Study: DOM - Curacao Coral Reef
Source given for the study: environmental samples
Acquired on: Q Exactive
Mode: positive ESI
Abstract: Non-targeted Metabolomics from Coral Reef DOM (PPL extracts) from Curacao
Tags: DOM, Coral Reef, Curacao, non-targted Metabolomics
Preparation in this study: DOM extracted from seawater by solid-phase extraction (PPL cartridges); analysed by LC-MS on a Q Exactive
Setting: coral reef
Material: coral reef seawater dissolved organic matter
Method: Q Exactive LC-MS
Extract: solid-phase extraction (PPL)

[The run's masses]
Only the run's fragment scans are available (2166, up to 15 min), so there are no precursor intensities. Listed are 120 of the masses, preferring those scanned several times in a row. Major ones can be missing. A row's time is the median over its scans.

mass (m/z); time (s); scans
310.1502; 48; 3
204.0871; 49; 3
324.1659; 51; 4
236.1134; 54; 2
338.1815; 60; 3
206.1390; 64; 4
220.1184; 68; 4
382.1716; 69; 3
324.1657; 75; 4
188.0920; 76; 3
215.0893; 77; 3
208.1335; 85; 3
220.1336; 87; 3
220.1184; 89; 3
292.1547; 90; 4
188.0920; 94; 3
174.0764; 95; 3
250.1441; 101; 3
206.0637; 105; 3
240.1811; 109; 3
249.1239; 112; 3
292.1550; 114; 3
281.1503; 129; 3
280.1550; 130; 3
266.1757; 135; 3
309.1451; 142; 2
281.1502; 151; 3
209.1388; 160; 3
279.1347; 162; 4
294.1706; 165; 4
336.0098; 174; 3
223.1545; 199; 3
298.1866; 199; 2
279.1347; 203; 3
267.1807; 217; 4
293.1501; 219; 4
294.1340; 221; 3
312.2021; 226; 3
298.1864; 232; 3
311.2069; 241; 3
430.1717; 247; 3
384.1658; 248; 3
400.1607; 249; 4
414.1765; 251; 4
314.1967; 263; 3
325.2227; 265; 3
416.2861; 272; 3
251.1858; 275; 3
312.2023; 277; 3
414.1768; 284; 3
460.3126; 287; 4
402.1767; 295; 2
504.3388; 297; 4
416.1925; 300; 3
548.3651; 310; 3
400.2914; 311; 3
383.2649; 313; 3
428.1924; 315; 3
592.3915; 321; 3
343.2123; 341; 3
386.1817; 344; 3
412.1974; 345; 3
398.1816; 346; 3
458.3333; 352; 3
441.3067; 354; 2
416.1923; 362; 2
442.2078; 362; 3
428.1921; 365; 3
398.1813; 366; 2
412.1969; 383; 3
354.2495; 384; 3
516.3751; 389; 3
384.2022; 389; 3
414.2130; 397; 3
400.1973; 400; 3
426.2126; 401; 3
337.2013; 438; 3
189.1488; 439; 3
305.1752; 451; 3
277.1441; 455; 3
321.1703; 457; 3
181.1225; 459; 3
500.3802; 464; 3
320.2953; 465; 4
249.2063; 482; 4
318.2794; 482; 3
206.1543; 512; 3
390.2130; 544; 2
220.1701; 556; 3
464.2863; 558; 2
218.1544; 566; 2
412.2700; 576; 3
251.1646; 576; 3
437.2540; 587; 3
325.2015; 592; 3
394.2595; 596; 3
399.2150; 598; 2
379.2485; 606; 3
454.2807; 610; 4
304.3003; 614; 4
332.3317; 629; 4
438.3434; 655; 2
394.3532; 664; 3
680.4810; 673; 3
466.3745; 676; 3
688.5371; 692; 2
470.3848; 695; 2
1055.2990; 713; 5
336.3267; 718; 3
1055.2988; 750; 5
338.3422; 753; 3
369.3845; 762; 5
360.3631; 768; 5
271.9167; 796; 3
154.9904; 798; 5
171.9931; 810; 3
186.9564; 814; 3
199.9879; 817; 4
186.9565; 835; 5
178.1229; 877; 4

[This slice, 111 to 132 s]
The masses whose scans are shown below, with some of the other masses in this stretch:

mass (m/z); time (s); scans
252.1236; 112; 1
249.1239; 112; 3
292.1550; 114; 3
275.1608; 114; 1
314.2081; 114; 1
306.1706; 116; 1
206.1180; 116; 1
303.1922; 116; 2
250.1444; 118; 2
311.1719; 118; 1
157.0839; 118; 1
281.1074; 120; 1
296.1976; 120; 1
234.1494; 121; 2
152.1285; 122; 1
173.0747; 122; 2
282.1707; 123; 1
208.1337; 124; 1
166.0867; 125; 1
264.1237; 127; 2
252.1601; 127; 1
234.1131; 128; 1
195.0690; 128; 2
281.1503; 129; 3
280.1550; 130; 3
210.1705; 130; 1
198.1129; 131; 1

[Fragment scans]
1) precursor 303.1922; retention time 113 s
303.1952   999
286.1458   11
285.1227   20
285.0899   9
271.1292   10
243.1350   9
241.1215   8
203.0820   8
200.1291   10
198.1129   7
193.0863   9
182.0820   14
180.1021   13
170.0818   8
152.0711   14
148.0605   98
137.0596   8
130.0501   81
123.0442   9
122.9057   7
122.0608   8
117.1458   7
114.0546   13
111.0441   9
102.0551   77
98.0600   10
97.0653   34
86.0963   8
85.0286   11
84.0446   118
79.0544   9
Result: By mass alone: 148.0605 C5H10NO4+, 130.0501 C5H8NO3+, 102.0551 C4H8NO2+, 97.0653 C6H9O+, 84.0446 C4H6NO+. Possible markers: 84.0446 (glutamate or glutamine fragment).

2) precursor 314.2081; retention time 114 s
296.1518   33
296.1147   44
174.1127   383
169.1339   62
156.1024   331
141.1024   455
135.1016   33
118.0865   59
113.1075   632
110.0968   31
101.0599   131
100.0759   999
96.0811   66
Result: Assigned product ions: 174.1127 C8H16NO3+, 141.1024 C7H13N2O+, 113.1075 C6H13N2+, 100.0759 C5H10NO+. Tentative composition C15H28N3O4+. (p = 0.86)

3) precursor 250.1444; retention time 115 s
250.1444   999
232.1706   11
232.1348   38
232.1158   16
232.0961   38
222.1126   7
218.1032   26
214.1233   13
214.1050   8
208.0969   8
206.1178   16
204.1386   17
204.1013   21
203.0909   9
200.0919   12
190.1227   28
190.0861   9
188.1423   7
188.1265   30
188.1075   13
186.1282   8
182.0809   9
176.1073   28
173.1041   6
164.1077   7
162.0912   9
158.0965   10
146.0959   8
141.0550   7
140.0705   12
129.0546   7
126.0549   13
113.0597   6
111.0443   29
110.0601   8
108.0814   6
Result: Assigned ions: 206.1178 C12H16NO2+, 204.1386 C13H18NO+, 204.1013 C12H14NO2+, 190.1227 C12H16NO+, 176.1073 C11H14NO+, 111.0443 C6H7O2+. Tentative composition C14H20NO3+. (p = 0.76)

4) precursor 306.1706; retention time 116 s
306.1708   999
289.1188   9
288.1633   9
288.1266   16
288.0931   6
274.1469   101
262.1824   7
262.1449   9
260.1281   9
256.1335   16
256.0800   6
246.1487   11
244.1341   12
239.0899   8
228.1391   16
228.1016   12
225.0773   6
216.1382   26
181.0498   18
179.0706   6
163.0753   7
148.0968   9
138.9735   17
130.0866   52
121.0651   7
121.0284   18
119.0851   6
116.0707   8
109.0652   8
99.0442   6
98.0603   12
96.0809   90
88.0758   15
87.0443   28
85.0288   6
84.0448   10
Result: Fragment formulas: 216.1382 C14H18NO+, 130.0866 C6H12NO2+, 96.0809 C6H10N+, 87.0443 C4H7O2+. Composition C17H24NO4+; not identified further. (p = 0.90)

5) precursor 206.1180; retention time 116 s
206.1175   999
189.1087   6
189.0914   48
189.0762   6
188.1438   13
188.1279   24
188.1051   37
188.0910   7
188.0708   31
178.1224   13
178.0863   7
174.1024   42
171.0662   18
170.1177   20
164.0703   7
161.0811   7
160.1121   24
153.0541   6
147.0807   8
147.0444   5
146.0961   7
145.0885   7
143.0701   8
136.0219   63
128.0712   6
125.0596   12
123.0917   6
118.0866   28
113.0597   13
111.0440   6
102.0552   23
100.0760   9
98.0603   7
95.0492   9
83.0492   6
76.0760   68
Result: Tentative composition C12H16NO2+. (p = 0.72)

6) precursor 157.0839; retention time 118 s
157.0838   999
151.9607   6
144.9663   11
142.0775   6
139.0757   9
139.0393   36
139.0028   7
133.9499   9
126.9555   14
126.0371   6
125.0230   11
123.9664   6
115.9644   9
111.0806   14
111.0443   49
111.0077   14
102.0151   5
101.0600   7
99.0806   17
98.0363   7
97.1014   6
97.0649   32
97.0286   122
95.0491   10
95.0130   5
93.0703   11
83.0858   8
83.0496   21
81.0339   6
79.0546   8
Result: Tentative composition C6H14NaO3+. This ion alone may not settle the call.

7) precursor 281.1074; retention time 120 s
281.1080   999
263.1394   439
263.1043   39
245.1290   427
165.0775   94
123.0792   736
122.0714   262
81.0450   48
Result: Fragments: 165.0775 C7H9N4O+, 122.0714 C6H8N3+, 81.0450 C4H5N2+. Likely formula C12H16N4O2S ([M+H]+, ion C12H17N4O2S+). (p = 0.72).
Chance of each structure:
- Cc1ncc(Cn2c(C)c(CCO)sc2=O)c(N)n1 as [M+H]+: 37%
- Cc1ncc(C[n+]2csc(C(O)CO)c2C)c(N)n1 as [M]+: 9%
- none of these: 54%

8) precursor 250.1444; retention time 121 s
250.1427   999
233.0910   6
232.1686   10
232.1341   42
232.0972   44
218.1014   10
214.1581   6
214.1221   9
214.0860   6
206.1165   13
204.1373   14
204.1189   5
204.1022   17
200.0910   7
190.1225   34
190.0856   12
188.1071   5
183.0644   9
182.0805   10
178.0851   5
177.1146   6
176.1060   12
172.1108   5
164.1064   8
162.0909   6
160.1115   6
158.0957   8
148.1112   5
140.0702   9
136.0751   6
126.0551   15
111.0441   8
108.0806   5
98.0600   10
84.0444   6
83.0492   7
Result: Peaks explained: 232.1341 C14H18NO2+, 204.1022 C12H14NO2+, 190.1225 C12H16NO+, 190.0856 C11H12NO2+, 126.0551 C6H8NO2+, 98.0600 C5H8NO+. Composition C14H20NO3+; not identified further. (p = 1.00)

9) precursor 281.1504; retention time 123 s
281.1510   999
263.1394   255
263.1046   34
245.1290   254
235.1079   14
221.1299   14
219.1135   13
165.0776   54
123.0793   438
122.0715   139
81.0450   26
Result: Fragment formulas: 263.1394 C14H19N2O3+, 245.1290 C14H17N2O2+. Composition C14H21N2O4+; not identified further.

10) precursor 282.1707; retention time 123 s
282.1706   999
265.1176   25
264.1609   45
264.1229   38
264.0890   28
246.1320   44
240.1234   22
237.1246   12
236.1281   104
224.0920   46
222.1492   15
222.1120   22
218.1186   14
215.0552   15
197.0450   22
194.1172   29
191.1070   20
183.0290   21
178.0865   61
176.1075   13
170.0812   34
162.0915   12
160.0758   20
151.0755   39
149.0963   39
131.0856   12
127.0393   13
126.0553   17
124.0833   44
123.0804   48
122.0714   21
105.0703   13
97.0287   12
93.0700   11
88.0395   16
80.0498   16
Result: Assigned product ions: 236.1281 C13H18NO3+, 178.0865 C10H12NO2+. Likely formula C15H23NO4 ([M+H]+, ion C15H24NO4+). (p = 0.75)

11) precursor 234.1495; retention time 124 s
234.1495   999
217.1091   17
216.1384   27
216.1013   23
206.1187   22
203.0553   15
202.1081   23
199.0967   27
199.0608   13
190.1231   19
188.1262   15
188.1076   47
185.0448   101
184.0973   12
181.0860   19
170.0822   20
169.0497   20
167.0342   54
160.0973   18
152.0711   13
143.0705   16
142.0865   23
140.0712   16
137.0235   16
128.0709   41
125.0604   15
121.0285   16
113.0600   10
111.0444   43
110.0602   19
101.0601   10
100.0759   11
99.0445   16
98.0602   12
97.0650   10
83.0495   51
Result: Composition C14H20NO2+; not identified further. This scan alone may not settle the call. (p = 0.98)

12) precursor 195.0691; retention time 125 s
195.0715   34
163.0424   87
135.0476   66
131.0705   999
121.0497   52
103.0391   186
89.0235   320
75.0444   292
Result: Peaks explained: 131.0705 C6H11O3+, 89.0235 C3H5O3+, 75.0444 C3H7O2+. Likely formula C7H14O4S ([M+H]+, ion C7H15O4S+). (p = 0.83)

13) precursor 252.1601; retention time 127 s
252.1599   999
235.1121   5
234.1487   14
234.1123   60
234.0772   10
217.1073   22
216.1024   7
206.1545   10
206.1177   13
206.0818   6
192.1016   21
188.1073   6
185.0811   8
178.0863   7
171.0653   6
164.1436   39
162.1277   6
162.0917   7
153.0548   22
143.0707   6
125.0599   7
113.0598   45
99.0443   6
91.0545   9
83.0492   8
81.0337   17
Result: Fragment formulas: 192.1016 C11H14NO2+, 164.1436 C11H18N+, 153.0548 C8H9O3+, 113.0598 C6H9O2+. Tentative composition C14H22NO3+. (p = 0.60)

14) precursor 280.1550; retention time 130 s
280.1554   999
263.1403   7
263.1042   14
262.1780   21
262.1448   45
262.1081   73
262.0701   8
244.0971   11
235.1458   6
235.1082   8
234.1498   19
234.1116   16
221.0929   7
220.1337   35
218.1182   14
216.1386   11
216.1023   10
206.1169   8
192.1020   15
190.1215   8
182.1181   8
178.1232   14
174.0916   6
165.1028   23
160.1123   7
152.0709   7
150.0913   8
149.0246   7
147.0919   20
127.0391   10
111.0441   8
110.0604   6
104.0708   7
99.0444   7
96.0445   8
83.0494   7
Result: Peaks explained: 262.1448 C15H20NO3+, 234.1498 C14H20NO2+, 220.1337 C13H18NO2+, 192.1020 C11H14NO2+. Tentative composition C15H22NO4+.

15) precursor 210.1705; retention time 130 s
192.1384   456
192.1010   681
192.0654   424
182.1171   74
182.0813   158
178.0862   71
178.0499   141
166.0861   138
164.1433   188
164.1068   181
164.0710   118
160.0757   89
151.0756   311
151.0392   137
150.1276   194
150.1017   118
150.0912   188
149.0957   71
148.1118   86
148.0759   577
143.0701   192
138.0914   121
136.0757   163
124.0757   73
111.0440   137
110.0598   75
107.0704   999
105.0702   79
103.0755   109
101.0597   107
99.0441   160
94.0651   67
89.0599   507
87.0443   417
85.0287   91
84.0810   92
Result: By mass alone: 107.0704 C4H11O3+.

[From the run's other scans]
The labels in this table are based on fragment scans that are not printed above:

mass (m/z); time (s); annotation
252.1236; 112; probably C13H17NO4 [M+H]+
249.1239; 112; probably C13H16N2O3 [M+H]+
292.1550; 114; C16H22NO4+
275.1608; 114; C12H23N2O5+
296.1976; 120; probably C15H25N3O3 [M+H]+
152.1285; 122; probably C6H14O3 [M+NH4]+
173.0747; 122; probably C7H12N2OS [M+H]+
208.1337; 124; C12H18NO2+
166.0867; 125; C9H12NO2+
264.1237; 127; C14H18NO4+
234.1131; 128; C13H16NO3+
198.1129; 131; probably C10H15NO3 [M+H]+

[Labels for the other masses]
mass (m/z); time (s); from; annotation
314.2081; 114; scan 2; tentatively C15H28N3O4+
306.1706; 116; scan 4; C17H24NO4+
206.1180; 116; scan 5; tentatively C12H16NO2+
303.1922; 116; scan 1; unassigned
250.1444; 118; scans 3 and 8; tentatively C14H20NO3+
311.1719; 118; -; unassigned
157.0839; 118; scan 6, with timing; probably [M+Na]+ of the molecule that gives 152.1285 (C6H14O3)
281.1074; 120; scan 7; probably C12H16N4O2S [M+H]+
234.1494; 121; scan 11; probably C14H20NO2+
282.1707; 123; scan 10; probably C15H23NO4 [M+H]+
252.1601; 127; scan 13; tentatively C14H22NO3+
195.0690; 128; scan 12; probably C7H14O4S [M+H]+
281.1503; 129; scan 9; probably C14H21N2O4+
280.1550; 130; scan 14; tentatively C15H22NO4+
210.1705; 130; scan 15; unassigned

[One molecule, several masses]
- At 122 s, 2 masses probably come from one molecule, C6H14O3: 152.1285 [M+NH4]+ and 157.0839 [M+Na]+.